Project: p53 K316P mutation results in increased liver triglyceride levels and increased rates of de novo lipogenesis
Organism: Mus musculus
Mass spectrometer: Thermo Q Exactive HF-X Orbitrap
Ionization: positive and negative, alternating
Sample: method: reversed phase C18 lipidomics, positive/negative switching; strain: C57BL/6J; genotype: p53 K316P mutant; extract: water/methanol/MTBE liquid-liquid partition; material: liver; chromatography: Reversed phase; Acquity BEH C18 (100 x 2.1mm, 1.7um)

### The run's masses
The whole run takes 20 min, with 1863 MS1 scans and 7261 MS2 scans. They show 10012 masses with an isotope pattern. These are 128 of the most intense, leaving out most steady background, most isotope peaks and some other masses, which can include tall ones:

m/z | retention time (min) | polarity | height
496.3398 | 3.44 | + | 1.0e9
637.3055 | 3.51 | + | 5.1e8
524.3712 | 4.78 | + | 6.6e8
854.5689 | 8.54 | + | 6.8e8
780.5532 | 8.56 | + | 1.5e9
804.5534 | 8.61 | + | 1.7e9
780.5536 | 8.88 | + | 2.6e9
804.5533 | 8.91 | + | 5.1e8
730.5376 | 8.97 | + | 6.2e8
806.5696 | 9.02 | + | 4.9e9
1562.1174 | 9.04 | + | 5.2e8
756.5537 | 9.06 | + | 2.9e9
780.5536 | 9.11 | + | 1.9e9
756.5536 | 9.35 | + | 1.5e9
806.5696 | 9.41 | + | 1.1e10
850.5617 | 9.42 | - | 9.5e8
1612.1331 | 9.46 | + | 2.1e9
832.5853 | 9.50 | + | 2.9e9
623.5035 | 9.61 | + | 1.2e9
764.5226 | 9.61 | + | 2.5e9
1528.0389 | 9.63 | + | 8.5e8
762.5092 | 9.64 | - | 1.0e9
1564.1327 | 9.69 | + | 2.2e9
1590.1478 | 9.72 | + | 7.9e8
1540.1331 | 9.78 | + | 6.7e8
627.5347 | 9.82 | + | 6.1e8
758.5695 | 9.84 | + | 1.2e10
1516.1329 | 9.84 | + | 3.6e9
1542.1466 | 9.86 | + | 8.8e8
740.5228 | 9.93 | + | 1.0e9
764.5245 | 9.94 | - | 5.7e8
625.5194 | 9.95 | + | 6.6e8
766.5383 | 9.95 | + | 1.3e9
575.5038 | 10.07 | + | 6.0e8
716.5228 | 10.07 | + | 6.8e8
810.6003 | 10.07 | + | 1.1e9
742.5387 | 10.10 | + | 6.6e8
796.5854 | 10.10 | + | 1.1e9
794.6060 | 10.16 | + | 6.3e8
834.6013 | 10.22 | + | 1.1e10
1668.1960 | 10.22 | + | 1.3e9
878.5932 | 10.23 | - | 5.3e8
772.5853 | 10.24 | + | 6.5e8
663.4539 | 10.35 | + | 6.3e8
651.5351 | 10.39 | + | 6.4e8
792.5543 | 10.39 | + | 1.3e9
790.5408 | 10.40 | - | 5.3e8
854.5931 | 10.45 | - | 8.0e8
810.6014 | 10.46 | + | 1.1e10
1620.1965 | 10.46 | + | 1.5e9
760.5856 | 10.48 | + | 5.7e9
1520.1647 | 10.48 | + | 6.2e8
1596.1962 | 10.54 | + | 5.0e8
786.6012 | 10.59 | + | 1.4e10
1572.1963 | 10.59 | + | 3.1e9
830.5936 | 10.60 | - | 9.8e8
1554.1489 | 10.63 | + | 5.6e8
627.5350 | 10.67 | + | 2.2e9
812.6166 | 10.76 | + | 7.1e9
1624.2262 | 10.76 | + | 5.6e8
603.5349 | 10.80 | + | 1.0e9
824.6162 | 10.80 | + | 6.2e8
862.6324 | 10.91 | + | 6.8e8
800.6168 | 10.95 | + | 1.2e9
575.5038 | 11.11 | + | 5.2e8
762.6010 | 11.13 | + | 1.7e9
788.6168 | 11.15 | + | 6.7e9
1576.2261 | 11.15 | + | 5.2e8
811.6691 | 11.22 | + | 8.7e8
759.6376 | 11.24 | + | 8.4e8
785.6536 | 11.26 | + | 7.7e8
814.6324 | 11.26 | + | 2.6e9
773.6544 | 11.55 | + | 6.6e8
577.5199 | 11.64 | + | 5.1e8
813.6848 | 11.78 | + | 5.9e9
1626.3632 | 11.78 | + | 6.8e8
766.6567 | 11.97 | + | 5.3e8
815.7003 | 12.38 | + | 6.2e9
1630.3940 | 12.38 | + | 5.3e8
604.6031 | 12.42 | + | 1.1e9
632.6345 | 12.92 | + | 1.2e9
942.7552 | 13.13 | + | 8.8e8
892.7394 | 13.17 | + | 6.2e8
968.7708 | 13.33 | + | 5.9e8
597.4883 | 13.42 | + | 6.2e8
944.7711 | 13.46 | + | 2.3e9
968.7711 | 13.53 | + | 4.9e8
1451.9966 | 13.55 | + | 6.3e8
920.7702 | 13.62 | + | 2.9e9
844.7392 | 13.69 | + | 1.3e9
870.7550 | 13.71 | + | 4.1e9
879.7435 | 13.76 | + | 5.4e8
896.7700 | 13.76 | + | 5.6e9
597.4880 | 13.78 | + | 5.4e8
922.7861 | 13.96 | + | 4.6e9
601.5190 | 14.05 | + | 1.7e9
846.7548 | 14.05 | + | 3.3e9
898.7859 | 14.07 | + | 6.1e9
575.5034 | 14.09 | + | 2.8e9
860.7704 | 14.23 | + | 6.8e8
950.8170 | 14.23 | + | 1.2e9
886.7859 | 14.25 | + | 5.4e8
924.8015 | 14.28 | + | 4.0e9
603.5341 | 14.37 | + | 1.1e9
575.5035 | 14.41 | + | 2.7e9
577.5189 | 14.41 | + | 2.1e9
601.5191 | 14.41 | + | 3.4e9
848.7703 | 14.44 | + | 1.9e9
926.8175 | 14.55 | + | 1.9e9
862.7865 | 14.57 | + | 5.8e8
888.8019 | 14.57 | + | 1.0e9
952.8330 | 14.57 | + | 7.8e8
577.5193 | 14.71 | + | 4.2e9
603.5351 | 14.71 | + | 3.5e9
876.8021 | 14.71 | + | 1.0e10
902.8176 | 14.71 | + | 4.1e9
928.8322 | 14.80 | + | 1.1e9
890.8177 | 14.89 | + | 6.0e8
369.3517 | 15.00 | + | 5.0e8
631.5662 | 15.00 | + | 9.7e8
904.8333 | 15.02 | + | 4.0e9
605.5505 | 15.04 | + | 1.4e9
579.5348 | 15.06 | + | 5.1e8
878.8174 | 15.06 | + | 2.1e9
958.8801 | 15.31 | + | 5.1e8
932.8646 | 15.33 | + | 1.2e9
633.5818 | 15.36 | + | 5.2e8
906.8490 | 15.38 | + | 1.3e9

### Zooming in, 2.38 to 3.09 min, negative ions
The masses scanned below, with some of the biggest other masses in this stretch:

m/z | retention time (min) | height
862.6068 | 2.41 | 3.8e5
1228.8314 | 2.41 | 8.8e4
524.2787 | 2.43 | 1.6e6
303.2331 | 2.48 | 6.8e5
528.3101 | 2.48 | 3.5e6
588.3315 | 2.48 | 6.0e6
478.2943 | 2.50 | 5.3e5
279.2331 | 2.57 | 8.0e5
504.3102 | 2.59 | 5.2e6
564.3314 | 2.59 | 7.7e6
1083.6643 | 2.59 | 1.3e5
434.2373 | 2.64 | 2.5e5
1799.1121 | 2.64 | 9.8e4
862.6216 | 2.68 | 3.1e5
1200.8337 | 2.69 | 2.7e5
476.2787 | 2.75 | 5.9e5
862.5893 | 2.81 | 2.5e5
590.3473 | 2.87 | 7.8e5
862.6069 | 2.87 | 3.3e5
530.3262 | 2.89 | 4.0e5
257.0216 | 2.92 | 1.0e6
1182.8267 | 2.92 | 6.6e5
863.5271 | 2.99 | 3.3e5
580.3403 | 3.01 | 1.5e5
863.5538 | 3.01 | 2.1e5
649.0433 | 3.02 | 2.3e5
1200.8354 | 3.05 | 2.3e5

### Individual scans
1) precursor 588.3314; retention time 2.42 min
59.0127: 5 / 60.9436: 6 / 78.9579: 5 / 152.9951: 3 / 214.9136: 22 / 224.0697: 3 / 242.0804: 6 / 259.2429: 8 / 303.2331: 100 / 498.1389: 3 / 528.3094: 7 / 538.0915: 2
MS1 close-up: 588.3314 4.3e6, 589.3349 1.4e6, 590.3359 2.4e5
[M+HCOO]- of LPC 20:4, C28H50NO7P (rule-based lipid annotation).
Peak formulas, by exact mass:
242.0804 = C7H17NO6P-
259.2429 = C19H31-
303.2331 = C20H31O2-
528.3094 = C27H47NO7P- (loss of C2H4O2)

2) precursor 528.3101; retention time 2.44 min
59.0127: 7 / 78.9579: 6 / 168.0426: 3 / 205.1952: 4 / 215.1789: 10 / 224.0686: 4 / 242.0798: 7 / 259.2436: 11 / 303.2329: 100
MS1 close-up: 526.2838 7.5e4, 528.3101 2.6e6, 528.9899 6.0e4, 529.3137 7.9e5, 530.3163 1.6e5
C27H47NO7P-; most likely C27H48NO7P as [M-H]-. No structure assigned. Likely class: Glycerophospholipids.
Peak formulas, by exact mass:
242.0798 = C7H17NO6P-
259.2436 = C19H31-
303.2329 = C20H31O2-

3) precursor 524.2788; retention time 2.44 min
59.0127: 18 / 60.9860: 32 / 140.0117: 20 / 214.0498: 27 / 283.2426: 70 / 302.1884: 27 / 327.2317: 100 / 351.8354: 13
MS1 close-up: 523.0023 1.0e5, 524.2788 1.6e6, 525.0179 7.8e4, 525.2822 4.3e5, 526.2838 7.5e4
LPE 22:6, C27H44NO7P, [M-H]-; lysophosphatidylethanolamine by its class-specific fragments.
Peak formulas, by exact mass:
140.0117 = C2H7NO4P-
214.0498 = C5H13NO6P-
302.1884 = C19H26O3-•
327.2317 = C15H36O5P- (loss of C12H7NO2)

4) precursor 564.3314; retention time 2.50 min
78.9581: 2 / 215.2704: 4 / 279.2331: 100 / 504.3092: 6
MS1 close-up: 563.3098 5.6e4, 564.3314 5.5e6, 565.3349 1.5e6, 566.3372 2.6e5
Fragments are those of a lysophosphatidylcholine. Mass fits LPC 18:2, C26H50NO7P, as [M+HCOO]-. The chain is known only by its carbons and double bonds.
Peak formulas, by exact mass:
279.2331 = C18H31O2-
504.3092 = C25H47NO7P- (loss of C2H4O2)

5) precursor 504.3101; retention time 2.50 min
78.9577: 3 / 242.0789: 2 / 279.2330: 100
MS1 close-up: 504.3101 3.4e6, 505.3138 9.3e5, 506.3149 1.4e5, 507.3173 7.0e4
C25H47NO7P-; most likely C25H48NO7P as [M-H]-. No structure assigned. Likely class: Glycerophospholipids.
Possible structures for C25H48NO7P [M-H]- (probability):
CCCCCC=CCC=CCCCCCCCC(=O)OCC(O)COP(=O)(O)OCCN(C)C (in silico), p=13%
CCCCCC=CCC=CCCCCCCCC(=O)OC(CO)COP(=O)(O)OCCN(C)C, p=13%
other, p=74%
Peak formulas, by exact mass:
279.2330 = C18H31O2-

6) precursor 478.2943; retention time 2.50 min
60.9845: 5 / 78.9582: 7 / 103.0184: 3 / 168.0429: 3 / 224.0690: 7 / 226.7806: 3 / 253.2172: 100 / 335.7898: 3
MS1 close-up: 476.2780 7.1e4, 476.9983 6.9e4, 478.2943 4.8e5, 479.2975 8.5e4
C23H45NO7P-; most likely C23H46NO7P as [M-H]-. No structure assigned. Likely class: Glycerophospholipids.
Possible structures for C23H46NO7P [M-H]- (probability):
CCCCCCC=CCCCCCCCC(=O)OCC(O)COP(=O)(O)OCCN(C)C (in silico), p=15%
other, p=85%
Peak formulas, by exact mass:
253.2172 = C16H29O2-

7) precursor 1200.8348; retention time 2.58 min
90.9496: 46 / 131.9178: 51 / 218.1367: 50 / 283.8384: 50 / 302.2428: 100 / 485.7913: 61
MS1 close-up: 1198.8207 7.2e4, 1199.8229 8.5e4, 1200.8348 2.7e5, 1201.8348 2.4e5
Tentatively CC=CCC(C)C(O)C1C(=O)NC(CC)C(=O)N(C)CC(=O)N(C)C(C(C)CC)C(=O)NC(C(C)C)C(=O)N(C)C(CC(C)C)C(=O)NC(C)C(=O)NC(C)C(=O)N(C)C(CC(C)C)C(=O)N(C)C(CC(C)C)C(=O)N(C)C(C(C)C)C(=O)N1C or a related isomer (C62H111N11O12, [M-H]-). Much of the strong signal is not assigned to this ion.

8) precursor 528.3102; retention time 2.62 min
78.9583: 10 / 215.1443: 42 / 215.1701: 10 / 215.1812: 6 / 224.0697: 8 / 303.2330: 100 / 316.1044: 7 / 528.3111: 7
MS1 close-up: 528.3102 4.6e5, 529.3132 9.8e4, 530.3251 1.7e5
C27H47NO7P-; most likely C27H48NO7P as [M-H]-. No structure assigned. Likely class: Glycerophospholipids.
Peak formulas, by exact mass:
215.1443 = C15H19O-
215.1812 = C16H23-
224.0697 = C7H15NO5P-
303.2330 = C20H31O2-
528.3111 = C27H47NO7P- precursor

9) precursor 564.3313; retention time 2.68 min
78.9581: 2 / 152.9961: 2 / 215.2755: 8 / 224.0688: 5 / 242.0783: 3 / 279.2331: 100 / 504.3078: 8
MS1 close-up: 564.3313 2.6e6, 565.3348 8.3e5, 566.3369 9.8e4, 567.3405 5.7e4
[M+HCOO]- of LPC 18:2, C26H50NO7P (rule-based lipid annotation).
Peak formulas, by exact mass:
279.2331 = C18H31O2-

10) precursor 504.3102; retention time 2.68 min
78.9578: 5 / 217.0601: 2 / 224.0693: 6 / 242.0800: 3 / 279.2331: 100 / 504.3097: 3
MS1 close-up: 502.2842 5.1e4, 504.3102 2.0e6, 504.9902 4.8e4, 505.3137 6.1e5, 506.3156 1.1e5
C25H47NO7P-; most likely C25H48NO7P as [M-H]-. No structure assigned. Likely class: Glycerophospholipids.
Possible structures for C25H48NO7P [M-H]- (probability):
CCCCCC=CCC=CCCCCCCCC(=O)OCC(O)COP(=O)(O)OCCN(C)C (in silico), p=13%
CCCCCC=CCC=CCCCCCCCC(=O)OC(CO)COP(=O)(O)OCCN(C)C, p=13%
other, p=74%
Peak formulas, by exact mass:
224.0693 = C7H15NO5P-
279.2331 = C18H31O2-
504.3097 = C25H47NO7P- precursor

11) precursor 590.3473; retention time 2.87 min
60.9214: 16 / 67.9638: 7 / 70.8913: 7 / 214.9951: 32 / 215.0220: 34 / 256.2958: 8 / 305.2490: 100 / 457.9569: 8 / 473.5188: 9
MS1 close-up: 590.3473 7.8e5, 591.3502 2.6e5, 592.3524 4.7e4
Likely the lipid LPC 20:3 (C28H52NO7P, [M+HCOO]-).
Peak formulas, by exact mass:
305.2490 = C20H33O2-

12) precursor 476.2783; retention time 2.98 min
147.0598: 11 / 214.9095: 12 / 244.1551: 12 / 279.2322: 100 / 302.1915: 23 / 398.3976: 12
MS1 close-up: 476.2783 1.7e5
Tentative composition C23H43NO7P-.

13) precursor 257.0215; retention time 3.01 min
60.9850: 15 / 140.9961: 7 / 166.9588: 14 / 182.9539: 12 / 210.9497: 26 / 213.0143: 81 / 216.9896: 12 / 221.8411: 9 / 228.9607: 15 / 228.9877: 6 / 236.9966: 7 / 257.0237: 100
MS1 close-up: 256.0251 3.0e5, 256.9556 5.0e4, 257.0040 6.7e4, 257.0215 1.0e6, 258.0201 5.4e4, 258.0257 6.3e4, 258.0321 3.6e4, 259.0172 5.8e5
Likely nickel adduct ion: NiC6H16N2O3Cl-.

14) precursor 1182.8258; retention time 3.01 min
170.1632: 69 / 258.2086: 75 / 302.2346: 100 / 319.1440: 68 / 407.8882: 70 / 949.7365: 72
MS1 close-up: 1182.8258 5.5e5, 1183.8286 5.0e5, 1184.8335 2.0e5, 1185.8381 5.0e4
Tentative composition C62H108N11O11-. This ion alone may not settle the call.
Peak formulas, by exact mass:
258.2086 = C14H28NO3-
302.2346 = C16H32NO4-
319.1440 = C16H15N8-

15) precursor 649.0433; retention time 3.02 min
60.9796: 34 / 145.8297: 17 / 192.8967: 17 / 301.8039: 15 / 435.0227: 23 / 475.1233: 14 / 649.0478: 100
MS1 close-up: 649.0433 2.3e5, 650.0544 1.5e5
Reads as inorganic or metal-containing ion.

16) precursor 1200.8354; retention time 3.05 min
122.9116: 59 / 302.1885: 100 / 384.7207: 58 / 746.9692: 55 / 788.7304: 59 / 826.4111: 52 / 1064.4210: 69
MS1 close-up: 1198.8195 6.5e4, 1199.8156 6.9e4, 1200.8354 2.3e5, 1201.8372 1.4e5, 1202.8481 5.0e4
Tentatively CC=CCC(C)C(O)C1C(=O)NC(CC)C(=O)N(C)CC(=O)N(C)C(C(C)CC)C(=O)NC(C(C)C)C(=O)N(C)C(CC(C)C)C(=O)NC(C)C(=O)NC(C)C(=O)N(C)C(CC(C)C)C(=O)N(C)C(CC(C)C)C(=O)N(C)C(C(C)C)C(=O)N1C or a related isomer (C62H111N11O12, [M-H]-). Much of the strong signal is not assigned to this ion.

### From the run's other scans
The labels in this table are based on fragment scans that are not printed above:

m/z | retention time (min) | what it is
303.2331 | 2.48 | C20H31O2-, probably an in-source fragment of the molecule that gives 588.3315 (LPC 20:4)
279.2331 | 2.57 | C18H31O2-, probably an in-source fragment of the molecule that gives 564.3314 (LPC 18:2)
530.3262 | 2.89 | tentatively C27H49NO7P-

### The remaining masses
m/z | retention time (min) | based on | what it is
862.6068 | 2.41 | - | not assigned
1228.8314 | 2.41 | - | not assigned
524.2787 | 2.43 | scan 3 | LPE 22:6, C27H44NO7P [M-H]-
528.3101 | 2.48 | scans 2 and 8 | probably C27H48NO7P [M-H]-
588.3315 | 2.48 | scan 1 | LPC 20:4, C28H50NO7P [M+HCOO]-
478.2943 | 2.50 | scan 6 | probably C23H46NO7P [M-H]-
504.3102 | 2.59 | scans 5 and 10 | probably C25H48NO7P [M-H]-
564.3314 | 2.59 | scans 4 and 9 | LPC 18:2, C26H50NO7P [M+HCOO]-
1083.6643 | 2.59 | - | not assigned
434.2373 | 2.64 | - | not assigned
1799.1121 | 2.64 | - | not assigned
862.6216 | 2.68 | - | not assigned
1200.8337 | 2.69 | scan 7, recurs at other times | tentatively CC=CCC(C)C(O)C1C(=O)NC(CC)C(=O)N(C)CC(=O)N(C)C(C(C)CC)C(=O)NC(C(C)C)C(=O)N(C)C(CC(C)C)C(=O)NC(C)C(=O)NC(C)C(=O)N(C)C(CC(C)C)C(=O)N(C)C(CC(C)C)C(=O)N(C)C(C(C)C)C(=O)N1C or an isomer, C62H111N11O12 [M-H]- (the spectrum may be mixed) (perhaps background, or a peak's tail)
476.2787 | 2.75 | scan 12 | tentatively C23H43NO7P-
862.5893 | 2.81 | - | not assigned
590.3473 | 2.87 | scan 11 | likely LPC 20:3, C28H52NO7P [M+HCOO]-
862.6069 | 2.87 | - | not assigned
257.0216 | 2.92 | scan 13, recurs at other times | probably a nickel adduct ion (perhaps background, or a peak's tail)
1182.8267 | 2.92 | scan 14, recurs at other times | tentatively C62H108N11O11- (perhaps background, or a peak's tail)
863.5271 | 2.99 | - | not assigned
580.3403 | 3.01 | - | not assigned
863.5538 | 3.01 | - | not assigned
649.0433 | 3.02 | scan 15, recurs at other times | probably an inorganic or metal-containing ion (perhaps background, or a peak's tail)
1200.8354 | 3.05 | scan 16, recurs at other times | tentatively CC=CCC(C)C(O)C1C(=O)NC(CC)C(=O)N(C)CC(=O)N(C)C(C(C)CC)C(=O)NC(C(C)C)C(=O)N(C)C(CC(C)C)C(=O)NC(C)C(=O)NC(C)C(=O)N(C)C(CC(C)C)C(=O)N(C)C(CC(C)C)C(=O)N(C)C(C(C)C)C(=O)N1C or an isomer, C62H111N11O12 [M-H]- (the spectrum may be mixed) (perhaps background, or a peak's tail)

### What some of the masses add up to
- At 2.48 min, 2 masses probably come from one molecule, LPC 20:4 (C28H50NO7P): 588.3315 [M+HCOO]- and 303.2331 fragment.
- At 2.59 min, 2 masses probably come from one molecule, LPC 18:2 (C26H50NO7P): 564.3314 [M+HCOO]- and 279.2331 fragment.